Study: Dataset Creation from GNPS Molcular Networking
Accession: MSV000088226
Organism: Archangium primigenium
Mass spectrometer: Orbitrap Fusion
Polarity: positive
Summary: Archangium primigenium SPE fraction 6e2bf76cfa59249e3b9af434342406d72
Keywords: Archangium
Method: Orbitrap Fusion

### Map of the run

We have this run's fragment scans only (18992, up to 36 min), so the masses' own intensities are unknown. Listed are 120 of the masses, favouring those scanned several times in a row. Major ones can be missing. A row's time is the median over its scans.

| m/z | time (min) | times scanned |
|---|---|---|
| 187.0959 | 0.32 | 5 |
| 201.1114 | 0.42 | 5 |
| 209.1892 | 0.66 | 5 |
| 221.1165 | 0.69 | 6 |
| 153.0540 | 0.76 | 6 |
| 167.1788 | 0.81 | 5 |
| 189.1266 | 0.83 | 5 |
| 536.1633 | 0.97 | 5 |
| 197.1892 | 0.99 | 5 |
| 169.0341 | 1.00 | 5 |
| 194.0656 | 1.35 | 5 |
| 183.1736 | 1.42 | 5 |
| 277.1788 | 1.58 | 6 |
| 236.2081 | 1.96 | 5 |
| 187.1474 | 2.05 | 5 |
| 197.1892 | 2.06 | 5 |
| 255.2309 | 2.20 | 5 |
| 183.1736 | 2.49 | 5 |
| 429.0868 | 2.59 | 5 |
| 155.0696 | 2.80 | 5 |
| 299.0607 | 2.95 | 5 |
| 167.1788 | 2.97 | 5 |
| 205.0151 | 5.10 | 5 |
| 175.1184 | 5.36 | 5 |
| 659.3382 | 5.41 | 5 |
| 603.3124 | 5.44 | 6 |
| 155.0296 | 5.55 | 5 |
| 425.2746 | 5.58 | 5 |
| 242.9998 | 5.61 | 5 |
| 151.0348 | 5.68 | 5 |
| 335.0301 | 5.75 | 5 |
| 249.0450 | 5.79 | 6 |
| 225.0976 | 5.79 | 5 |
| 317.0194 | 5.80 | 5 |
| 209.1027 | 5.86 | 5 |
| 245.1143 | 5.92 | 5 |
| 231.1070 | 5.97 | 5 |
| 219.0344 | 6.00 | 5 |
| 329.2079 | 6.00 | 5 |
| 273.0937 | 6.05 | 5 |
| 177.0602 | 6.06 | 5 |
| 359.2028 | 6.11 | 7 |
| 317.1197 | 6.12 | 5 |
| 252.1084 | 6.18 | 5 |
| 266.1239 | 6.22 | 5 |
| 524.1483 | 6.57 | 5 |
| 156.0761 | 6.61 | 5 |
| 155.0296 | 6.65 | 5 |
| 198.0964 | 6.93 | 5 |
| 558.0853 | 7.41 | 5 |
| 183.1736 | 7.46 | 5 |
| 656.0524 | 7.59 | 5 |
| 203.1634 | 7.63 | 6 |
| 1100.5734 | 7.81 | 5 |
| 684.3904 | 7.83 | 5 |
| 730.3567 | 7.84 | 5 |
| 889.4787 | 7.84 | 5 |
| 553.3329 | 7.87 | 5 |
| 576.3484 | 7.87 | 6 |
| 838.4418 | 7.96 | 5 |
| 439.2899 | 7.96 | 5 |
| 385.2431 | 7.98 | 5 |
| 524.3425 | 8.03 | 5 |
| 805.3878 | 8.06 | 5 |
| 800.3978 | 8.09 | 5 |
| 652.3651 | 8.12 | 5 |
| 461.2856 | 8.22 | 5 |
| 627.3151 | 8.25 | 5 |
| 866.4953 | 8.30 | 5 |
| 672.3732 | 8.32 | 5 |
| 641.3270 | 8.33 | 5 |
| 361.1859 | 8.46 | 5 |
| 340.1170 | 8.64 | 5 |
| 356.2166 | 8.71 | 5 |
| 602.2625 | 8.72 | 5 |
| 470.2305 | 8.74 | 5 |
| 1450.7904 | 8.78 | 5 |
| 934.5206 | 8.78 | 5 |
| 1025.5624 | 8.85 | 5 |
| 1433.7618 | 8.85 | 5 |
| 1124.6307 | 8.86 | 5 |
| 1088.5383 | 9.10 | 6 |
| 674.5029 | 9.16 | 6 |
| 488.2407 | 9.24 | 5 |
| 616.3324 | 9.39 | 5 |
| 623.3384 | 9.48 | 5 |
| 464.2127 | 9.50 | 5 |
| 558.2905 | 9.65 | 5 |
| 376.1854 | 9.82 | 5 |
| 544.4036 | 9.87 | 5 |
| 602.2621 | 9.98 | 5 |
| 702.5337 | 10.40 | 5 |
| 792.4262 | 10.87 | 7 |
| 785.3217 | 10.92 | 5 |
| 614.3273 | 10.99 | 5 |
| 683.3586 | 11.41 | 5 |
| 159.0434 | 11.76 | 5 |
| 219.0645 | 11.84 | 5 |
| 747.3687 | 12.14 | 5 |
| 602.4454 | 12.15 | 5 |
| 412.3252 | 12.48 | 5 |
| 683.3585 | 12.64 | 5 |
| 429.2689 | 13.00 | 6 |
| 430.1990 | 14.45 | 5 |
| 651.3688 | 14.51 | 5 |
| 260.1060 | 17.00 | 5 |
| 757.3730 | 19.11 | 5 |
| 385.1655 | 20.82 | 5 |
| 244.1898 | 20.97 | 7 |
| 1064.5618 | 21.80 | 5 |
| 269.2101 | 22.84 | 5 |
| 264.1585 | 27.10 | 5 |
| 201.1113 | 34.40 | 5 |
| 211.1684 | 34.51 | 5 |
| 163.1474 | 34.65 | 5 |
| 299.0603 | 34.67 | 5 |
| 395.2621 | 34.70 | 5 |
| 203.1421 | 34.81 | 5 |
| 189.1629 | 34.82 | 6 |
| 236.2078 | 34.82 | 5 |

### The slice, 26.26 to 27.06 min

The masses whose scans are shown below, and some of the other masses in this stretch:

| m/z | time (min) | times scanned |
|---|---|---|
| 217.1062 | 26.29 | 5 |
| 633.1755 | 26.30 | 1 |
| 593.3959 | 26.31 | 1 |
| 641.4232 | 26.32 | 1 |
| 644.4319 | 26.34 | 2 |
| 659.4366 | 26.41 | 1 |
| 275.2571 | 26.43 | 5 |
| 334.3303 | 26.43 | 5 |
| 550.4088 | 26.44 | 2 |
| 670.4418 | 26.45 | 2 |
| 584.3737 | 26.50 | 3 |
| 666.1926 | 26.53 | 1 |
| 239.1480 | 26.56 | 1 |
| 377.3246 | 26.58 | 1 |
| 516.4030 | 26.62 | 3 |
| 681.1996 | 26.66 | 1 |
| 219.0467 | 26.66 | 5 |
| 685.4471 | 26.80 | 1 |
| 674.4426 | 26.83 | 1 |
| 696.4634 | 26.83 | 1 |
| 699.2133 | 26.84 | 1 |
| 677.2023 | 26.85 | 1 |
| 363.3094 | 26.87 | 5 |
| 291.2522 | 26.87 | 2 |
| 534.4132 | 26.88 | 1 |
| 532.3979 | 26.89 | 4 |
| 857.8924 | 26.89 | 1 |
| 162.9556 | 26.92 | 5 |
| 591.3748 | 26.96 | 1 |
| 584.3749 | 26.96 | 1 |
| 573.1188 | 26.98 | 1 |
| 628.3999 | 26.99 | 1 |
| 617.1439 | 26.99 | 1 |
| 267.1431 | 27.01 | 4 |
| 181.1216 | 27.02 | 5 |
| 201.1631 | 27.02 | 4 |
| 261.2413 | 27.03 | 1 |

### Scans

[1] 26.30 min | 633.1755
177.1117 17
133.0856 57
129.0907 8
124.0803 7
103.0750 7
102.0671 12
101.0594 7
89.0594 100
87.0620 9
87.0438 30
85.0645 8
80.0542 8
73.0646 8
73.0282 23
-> Fragments with one fitting formula: 133.0856 C6H13O3+, 129.0907 C7H13O2+, 103.0750 C5H11O2+, 101.0594 C5H9O2+, 89.0594 C4H9O2+, 87.0438 C4H7O2+, 85.0645 C5H9O+, 73.0646 C4H9O+, 73.0282 C3H5O2+. Ranked ion formulas (unconfirmed): C28H34NaO15+, score 0.14.

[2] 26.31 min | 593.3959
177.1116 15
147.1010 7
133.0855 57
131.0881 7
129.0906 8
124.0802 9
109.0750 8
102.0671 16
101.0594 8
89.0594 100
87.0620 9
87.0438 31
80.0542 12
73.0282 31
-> Fragments with one fitting formula: 147.1010 C7H15O3+, 133.0855 C6H13O3+, 129.0906 C7H13O2+, 101.0594 C5H9O2+, 89.0594 C4H9O2+, 87.0438 C4H7O2+, 73.0282 C3H5O2+.

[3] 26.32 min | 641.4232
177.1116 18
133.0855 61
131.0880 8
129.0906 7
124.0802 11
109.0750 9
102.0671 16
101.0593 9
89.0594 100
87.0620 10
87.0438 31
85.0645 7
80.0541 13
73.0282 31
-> Ranked ion formulas (unconfirmed): C35H61O10+, score 0.50. The first would be C35H60O10 as [M+H]+. Assuming C35H61O10+: assigned ions: 129.0906 C7H13O2+, 101.0593 C5H9O2+, 87.0438 C4H7O2+, 85.0645 C5H9O+, 73.0282 C3H5O2+.

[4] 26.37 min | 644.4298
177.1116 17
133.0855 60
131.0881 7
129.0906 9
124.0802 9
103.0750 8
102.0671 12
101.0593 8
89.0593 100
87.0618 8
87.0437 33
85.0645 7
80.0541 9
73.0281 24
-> Fragments with one fitting formula: 133.0855 C6H13O3+, 129.0906 C7H13O2+, 103.0750 C5H11O2+, 101.0593 C5H9O2+, 89.0593 C4H9O2+, 87.0437 C4H7O2+, 85.0645 C5H9O+, 73.0281 C3H5O2+.

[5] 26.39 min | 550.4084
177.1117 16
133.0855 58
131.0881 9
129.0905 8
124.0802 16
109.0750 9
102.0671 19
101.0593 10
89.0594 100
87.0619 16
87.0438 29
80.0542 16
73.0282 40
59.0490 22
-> Fragments with one fitting formula: 133.0855 C6H13O3+, 129.0905 C7H13O2+, 101.0593 C5H9O2+, 89.0594 C4H9O2+, 87.0438 C4H7O2+, 73.0282 C3H5O2+, 59.0490 C3H7O+.

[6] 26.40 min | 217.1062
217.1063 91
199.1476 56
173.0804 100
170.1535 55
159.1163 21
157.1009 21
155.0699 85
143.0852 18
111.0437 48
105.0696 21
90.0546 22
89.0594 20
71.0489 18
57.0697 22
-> [M+H]+ of C10H16O5; a weak lead is Lactone G (AA-DEG), O=C1CCCCC(=O)OCCOCCO1 or something close to it. Confidence 0.53.
Peaks:
57.0697: C4H9+
71.0489: C4H7O+
89.0594: C4H9O2+
105.0696: C8H9+
111.0437: C6H7O2+
155.0699: C8H11O3+
173.0804: C8H13O4+
217.1063: precursor
Ranked candidates for C10H16O5 [M+H]+:
Lactone G (AA-DEG), O=C1CCCCC(=O)OCCOCCO1 0.25
not listed 0.75

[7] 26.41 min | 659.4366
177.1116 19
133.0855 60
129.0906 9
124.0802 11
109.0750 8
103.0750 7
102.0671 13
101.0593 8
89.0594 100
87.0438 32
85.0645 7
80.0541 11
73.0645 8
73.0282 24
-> Fragments with one fitting formula: 133.0855 C6H13O3+, 129.0906 C7H13O2+, 103.0750 C5H11O2+, 101.0593 C5H9O2+, 89.0594 C4H9O2+, 87.0438 C4H7O2+, 85.0645 C5H9O+, 73.0645 C4H9O+, 73.0282 C3H5O2+.

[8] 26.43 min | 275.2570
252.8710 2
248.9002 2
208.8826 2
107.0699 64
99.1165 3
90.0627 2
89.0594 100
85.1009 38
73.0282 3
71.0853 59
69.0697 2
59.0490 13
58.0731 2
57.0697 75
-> Likely 2-(2-dodecoxyethoxy)ethanol, CCCCCCCCCCCCOCCOCCO or a close isomer (C16H34O3, [M+H]+). Confidence 0.77. Class: Organooxygen compounds.
Peaks:
57.0697: C4H9+
59.0490: C3H7O+
71.0853: C5H11+
85.1009: C6H13+
107.0699: C4H11O3+

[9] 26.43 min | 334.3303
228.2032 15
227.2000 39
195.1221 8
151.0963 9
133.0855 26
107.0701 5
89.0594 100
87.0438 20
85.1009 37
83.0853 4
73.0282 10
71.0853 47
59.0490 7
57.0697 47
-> Likely formula C19H40O3 ([M+NH4]+, ion C19H44NO3+). Confidence 0.80.
Peaks:
57.0697: C4H9+
59.0490: C3H7O+
71.0853: C5H11+
73.0282: C3H5O2+
85.1009: C6H13+
87.0438: C4H7O2+
107.0701: C4H11O3+
Ranked candidates for C19H40O3 [M+NH4]+:
2-(2-pentadecoxyethoxy)ethanol, CCCCCCCCCCCCCCCOCCOCCO 0.46
not listed 0.54

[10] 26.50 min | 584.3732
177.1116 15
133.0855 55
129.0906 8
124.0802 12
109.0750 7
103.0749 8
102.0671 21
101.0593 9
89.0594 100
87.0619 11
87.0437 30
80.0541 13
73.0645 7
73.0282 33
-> Fragments with one fitting formula: 133.0855 C6H13O3+, 129.0906 C7H13O2+, 103.0749 C5H11O2+, 101.0593 C5H9O2+, 89.0594 C4H9O2+, 87.0437 C4H7O2+, 73.0645 C4H9O+, 73.0282 C3H5O2+.

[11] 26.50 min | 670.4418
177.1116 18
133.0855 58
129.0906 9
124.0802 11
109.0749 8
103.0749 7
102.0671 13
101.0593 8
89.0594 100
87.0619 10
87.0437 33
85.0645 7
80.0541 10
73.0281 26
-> Ranked ion formulas (unconfirmed): C36H65NO8P+, score 0.52. The first would be C36H64NO8P as [M+H]+. Assuming C36H65NO8P+: fragment formulas: 129.0906 C7H13O2+, 103.0749 C5H11O2+, 101.0593 C5H9O2+, 87.0437 C4H7O2+, 85.0645 C5H9O+, 73.0281 C3H5O2+.

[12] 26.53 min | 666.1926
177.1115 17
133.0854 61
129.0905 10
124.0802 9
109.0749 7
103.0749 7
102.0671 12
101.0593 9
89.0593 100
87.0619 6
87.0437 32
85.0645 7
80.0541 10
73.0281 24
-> Fragments with one fitting formula: 133.0854 C6H13O3+, 129.0905 C7H13O2+, 103.0749 C5H11O2+, 101.0593 C5H9O2+, 89.0593 C4H9O2+, 87.0437 C4H7O2+, 85.0645 C5H9O+, 73.0281 C3H5O2+.

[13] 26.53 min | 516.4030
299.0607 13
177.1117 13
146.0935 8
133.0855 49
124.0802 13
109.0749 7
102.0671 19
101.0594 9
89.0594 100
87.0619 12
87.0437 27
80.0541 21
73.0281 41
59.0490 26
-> Tentative composition C32H54NO4+. Confidence 0.68.
Peaks:
59.0490: C3H7O+
73.0281: C3H5O2+
87.0437: C4H7O2+
101.0594: C5H9O2+

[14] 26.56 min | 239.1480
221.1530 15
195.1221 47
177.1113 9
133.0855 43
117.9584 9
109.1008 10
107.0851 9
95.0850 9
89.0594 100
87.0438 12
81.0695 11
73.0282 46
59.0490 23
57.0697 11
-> [M+H]+ of C10H22O6; a weak lead is pentaethylene glycol, OCCOCCOCCOCCOCCO or something close to it. Confidence 0.56. Class: Organooxygen compounds.
Peaks:
57.0697: C4H9+
59.0490: C3H7O+
73.0282: C3H5O2+
81.0695: C6H9+
87.0438: C4H7O2+
89.0594: C4H9O2+
95.0850: C7H11+
107.0851: C8H11+
109.1008: C8H13+
133.0855: C6H13O3+
177.1113: C8H17O4+
195.1221: C8H19O5+
Ranked candidates for C10H22O6 [M+H]+:
pentaethylene glycol, OCCOCCOCCOCCOCCO 0.42
not listed 0.58

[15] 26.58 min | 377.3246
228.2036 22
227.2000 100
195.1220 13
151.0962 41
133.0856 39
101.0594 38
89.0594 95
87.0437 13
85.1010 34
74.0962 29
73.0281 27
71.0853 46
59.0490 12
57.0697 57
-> Ion formula C21H45O5+; adduct and structure open. Confidence 0.99. Class: Organooxygen compounds.
Peaks:
57.0697: C4H9+
59.0490: C3H7O+
71.0853: C5H11+
73.0281: C3H5O2+
85.1010: C6H13+
87.0437: C4H7O2+
101.0594: C5H9O2+
151.0962: C6H15O4+
195.1220: C8H19O5+

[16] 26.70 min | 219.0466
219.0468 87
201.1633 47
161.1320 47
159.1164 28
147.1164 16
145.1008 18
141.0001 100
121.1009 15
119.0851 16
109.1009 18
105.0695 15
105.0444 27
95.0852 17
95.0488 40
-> Diphenylsulfone, O=S(=O)(c1ccccc1)c1ccccc1; C12H10O2S, [M+H]+. No standard was run.

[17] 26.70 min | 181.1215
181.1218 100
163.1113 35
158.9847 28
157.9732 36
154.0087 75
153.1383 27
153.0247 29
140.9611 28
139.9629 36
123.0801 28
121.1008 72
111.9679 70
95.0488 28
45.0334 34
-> Likely formula C11H16O2 ([M+H]+, ion C11H17O2+).

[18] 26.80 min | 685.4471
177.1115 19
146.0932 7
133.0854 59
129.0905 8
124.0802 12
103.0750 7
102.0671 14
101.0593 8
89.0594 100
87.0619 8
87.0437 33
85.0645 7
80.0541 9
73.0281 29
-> Fragments with one fitting formula: 133.0854 C6H13O3+, 129.0905 C7H13O2+, 103.0750 C5H11O2+, 101.0593 C5H9O2+, 89.0594 C4H9O2+, 87.0437 C4H7O2+, 85.0645 C5H9O+, 73.0281 C3H5O2+.

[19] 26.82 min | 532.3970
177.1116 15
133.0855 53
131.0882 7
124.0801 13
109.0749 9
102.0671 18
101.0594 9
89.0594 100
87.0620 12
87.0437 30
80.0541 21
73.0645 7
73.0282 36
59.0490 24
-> Fragments with one fitting formula: 133.0855 C6H13O3+, 101.0594 C5H9O2+, 89.0594 C4H9O2+, 87.0437 C4H7O2+, 73.0645 C4H9O+, 73.0282 C3H5O2+, 59.0490 C3H7O+.

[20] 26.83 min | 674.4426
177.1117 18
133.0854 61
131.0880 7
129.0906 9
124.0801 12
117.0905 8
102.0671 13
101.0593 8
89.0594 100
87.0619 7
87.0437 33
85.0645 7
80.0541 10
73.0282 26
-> Fragments with one fitting formula: 133.0854 C6H13O3+, 129.0906 C7H13O2+, 117.0905 C6H13O2+, 101.0593 C5H9O2+, 89.0594 C4H9O2+, 87.0437 C4H7O2+, 85.0645 C5H9O+, 73.0282 C3H5O2+.

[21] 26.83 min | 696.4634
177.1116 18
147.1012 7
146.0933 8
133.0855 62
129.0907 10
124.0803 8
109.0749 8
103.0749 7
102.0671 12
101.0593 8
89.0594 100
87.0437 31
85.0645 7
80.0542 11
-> Fragments with one fitting formula: 147.1012 C7H15O3+, 133.0855 C6H13O3+, 129.0907 C7H13O2+, 103.0749 C5H11O2+, 101.0593 C5H9O2+, 89.0594 C4H9O2+, 87.0437 C4H7O2+, 85.0645 C5H9O+. Ranked ion formulas (unconfirmed): C38H66NO10+, score 0.09.

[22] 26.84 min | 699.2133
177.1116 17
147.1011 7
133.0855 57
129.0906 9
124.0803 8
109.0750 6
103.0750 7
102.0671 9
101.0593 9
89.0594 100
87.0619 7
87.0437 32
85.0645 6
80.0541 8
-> Fragments with one fitting formula: 147.1011 C7H15O3+, 133.0855 C6H13O3+, 129.0906 C7H13O2+, 103.0750 C5H11O2+, 101.0593 C5H9O2+, 89.0594 C4H9O2+, 87.0437 C4H7O2+, 85.0645 C5H9O+. Ranked ion formulas (unconfirmed): C35H36N2NaO12+, score 0.21.

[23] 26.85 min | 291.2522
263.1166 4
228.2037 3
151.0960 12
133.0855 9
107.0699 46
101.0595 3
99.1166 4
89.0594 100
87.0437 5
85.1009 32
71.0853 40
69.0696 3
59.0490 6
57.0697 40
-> [M+H]+ of C16H34O4; a weak lead is 2-[2-(2-decoxyethoxy)ethoxy]ethanol, CCCCCCCCCCOCCOCCOCCO or something close to it. Confidence 0.55. Class: Organooxygen compounds.
Peaks:
57.0697: C4H9+
59.0490: C3H7O+
71.0853: C5H11+
85.1009: C6H13+
87.0437: C4H7O2+
107.0699: C4H11O3+
151.0960: C6H15O4+

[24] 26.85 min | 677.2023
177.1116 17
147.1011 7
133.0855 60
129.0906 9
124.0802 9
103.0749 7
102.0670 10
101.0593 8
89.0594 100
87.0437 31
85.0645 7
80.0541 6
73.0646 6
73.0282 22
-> Fragments with one fitting formula: 147.1011 C7H15O3+, 133.0855 C6H13O3+, 129.0906 C7H13O2+, 103.0749 C5H11O2+, 101.0593 C5H9O2+, 89.0594 C4H9O2+, 87.0437 C4H7O2+, 85.0645 C5H9O+, 73.0646 C4H9O+, 73.0282 C3H5O2+. Ranked ion formulas (unconfirmed): C30H38NaO16+, score 0.43.

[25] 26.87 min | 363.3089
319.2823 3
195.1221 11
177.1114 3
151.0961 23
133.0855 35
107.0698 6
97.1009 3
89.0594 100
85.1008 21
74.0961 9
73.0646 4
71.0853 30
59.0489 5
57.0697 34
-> [M+H]+ of C20H42O5; a weak lead is 2-[2-[2-[2-(5-methylundecoxy)ethoxy]ethoxy]ethoxy]ethanol, CCCCCCC(C)CCCCOCCOCCOCCOCCO or something close to it. Confidence 0.52. Class: Organooxygen compounds.
Peaks:
57.0697: C4H9+
59.0489: C3H7O+
71.0853: C5H11+
85.1008: C6H13+
107.0698: C4H11O3+
151.0961: C6H15O4+
195.1221: C8H19O5+

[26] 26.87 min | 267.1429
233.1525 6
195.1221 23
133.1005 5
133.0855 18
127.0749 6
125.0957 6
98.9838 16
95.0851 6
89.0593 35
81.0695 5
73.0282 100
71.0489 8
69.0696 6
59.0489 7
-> Likely formula C11H22O7 ([M+H]+, ion C11H23O7+). Confidence 0.81.
Peaks:
59.0489: C3H7O+
69.0696: C5H9+
71.0489: C4H7O+
73.0282: C3H5O2+
81.0695: C6H9+
89.0593: C4H9O2+
95.0851: C7H11+
125.0957: C8H13O+
127.0749: C7H11O2+
133.0855: C6H13O3+
133.1005: C10H13+
195.1221: C8H19O5+

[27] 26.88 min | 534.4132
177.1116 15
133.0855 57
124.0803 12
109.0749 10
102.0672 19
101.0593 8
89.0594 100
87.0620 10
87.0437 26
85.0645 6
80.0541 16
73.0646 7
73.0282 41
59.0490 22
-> Tentative composition C32H56NO5+. Confidence 0.52.
Peaks:
59.0490: C3H7O+
73.0282: C3H5O2+
73.0646: C4H9O+
85.0645: C5H9O+
87.0437: C4H7O2+
101.0593: C5H9O2+

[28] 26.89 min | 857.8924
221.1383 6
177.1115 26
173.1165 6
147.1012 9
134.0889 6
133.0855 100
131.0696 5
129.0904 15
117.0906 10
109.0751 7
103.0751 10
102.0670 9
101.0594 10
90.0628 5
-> Fragments with one fitting formula: 173.1165 C9H17O3+, 147.1012 C7H15O3+, 133.0855 C6H13O3+, 131.0696 C6H11O3+, 129.0904 C7H13O2+, 117.0906 C6H13O2+, 109.0751 C6H9N2+, 103.0751 C5H11O2+, 101.0594 C5H9O2+.

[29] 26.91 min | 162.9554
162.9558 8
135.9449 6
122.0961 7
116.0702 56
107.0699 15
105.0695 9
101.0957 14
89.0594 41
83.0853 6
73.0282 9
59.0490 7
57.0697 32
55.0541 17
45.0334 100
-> Unassigned.

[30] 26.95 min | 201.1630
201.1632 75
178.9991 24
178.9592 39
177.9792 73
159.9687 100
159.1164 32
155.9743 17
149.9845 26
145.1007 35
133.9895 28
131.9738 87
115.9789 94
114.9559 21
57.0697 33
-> Tentative composition C15H21+. Some main peaks are unassigned, so the spectrum may be mixed.

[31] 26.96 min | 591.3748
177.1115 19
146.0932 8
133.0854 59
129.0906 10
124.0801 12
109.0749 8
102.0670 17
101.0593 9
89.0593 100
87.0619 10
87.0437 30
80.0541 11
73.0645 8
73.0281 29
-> Fragments with one fitting formula: 133.0854 C6H13O3+, 129.0906 C7H13O2+, 101.0593 C5H9O2+, 89.0593 C4H9O2+, 87.0437 C4H7O2+, 73.0645 C4H9O+, 73.0281 C3H5O2+.

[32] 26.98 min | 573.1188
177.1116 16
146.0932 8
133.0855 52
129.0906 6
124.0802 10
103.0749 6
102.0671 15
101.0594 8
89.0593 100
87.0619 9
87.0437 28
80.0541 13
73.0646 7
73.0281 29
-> Ranked ion formulas (unconfirmed): C31H25O9S+, score 0.72; C25H26NaO14+, score 0.27. The first would be C31H24O9S as [M+H]+. Assuming C31H25O9S+: assigned product ions: 129.0906 C7H13O2+, 103.0749 C5H11O2+, 101.0594 C5H9O2+, 87.0437 C4H7O2+, 73.0646 C4H9O+, 73.0281 C3H5O2+.

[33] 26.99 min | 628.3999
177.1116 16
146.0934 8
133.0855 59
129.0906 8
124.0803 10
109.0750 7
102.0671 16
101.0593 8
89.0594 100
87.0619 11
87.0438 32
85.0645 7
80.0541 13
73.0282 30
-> Fragments with one fitting formula: 133.0855 C6H13O3+, 129.0906 C7H13O2+, 101.0593 C5H9O2+, 89.0594 C4H9O2+, 87.0438 C4H7O2+, 85.0645 C5H9O+, 73.0282 C3H5O2+.

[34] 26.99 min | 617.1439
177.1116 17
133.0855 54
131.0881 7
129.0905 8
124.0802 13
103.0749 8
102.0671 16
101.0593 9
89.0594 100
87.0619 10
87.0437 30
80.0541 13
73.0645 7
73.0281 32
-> Fragments with one fitting formula: 133.0855 C6H13O3+, 129.0905 C7H13O2+, 103.0749 C5H11O2+, 101.0593 C5H9O2+, 89.0594 C4H9O2+, 87.0437 C4H7O2+, 73.0645 C4H9O+, 73.0281 C3H5O2+. Ranked ion formulas (unconfirmed): C24H29N2O17+, score 0.41.

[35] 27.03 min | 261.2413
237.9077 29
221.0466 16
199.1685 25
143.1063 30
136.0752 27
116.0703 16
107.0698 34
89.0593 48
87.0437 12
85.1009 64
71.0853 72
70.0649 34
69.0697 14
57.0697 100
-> Fragments with one fitting formula: 107.0698 C4H11O3+, 89.0593 C4H9O2+, 85.1009 C6H13+, 71.0853 C5H11+, 57.0697 C4H9+.

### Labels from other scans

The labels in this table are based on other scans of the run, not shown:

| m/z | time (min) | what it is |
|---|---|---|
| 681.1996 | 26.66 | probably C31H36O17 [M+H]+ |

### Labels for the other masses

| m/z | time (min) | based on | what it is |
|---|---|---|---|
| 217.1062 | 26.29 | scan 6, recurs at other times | tentatively Lactone G (AA-DEG) or an isomer, C10H16O5 [M+H]+, usually a lab contaminant (perhaps background, or a peak's tail) |
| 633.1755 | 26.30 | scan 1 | unlabelled |
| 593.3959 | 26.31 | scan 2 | unlabelled |
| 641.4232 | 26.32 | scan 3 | unlabelled |
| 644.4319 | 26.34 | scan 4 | unlabelled |
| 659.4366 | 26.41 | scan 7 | unlabelled |
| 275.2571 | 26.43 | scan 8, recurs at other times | likely 2-(2-dodecoxyethoxy)ethanol or an isomer, C16H34O3 [M+H]+, usually a lab contaminant (perhaps background, or a peak's tail) |
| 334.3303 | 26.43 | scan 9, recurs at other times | probably C19H40O3 [M+NH4]+ (perhaps background, or a peak's tail) |
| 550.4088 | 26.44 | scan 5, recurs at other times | unlabelled (perhaps background, or a peak's tail) |
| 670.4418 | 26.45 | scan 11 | unlabelled |
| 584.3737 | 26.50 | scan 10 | unlabelled |
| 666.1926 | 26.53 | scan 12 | unlabelled |
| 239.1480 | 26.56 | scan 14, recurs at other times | tentatively pentaethylene glycol or an isomer, C10H22O6 [M+H]+, usually a lab contaminant (perhaps background, or a peak's tail) |
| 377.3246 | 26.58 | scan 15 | C21H45O5+ |
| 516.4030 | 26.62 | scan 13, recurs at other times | tentatively C32H54NO4+ (perhaps background, or a peak's tail) |
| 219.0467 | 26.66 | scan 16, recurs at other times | likely Diphenylsulfone, C12H10O2S [M+H]+, usually a lab contaminant (perhaps background, or a peak's tail) |
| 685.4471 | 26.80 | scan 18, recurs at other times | unlabelled (perhaps background, or a peak's tail) |
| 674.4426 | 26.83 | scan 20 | unlabelled |
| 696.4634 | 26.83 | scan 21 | unlabelled |
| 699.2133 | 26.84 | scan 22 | unlabelled |
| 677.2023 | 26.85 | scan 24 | unlabelled |
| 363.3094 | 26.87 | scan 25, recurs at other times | tentatively 2-[2-[2-[2-(5-methylundecoxy)ethoxy]ethoxy]ethoxy]ethanol or an isomer, C20H42O5 [M+H]+, usually a lab contaminant (perhaps background, or a peak's tail) |
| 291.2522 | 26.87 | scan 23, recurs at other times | tentatively 2-[2-(2-decoxyethoxy)ethoxy]ethanol or an isomer, C16H34O4 [M+H]+, usually a lab contaminant (perhaps background, or a peak's tail) |
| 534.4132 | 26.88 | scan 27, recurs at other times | tentatively C32H56NO5+ (perhaps background, or a peak's tail) |
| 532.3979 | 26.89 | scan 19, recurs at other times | unlabelled (perhaps background, or a peak's tail) |
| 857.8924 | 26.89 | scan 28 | unlabelled |
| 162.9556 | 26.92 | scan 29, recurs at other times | unlabelled (perhaps background, or a peak's tail) |
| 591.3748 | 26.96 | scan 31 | unlabelled |
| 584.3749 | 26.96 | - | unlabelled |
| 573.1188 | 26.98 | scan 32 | unlabelled |
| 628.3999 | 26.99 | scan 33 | unlabelled |
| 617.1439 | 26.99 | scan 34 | unlabelled |
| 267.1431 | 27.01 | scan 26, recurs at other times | probably C11H22O7 [M+H]+ (perhaps background, or a peak's tail) |
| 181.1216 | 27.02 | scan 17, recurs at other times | probably C11H16O2 [M+H]+ (perhaps background, or a peak's tail) |
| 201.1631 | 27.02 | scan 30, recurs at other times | tentatively C15H21+ (the spectrum may be mixed) (perhaps background, or a peak's tail) |
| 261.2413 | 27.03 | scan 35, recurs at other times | unlabelled (perhaps background, or a peak's tail) |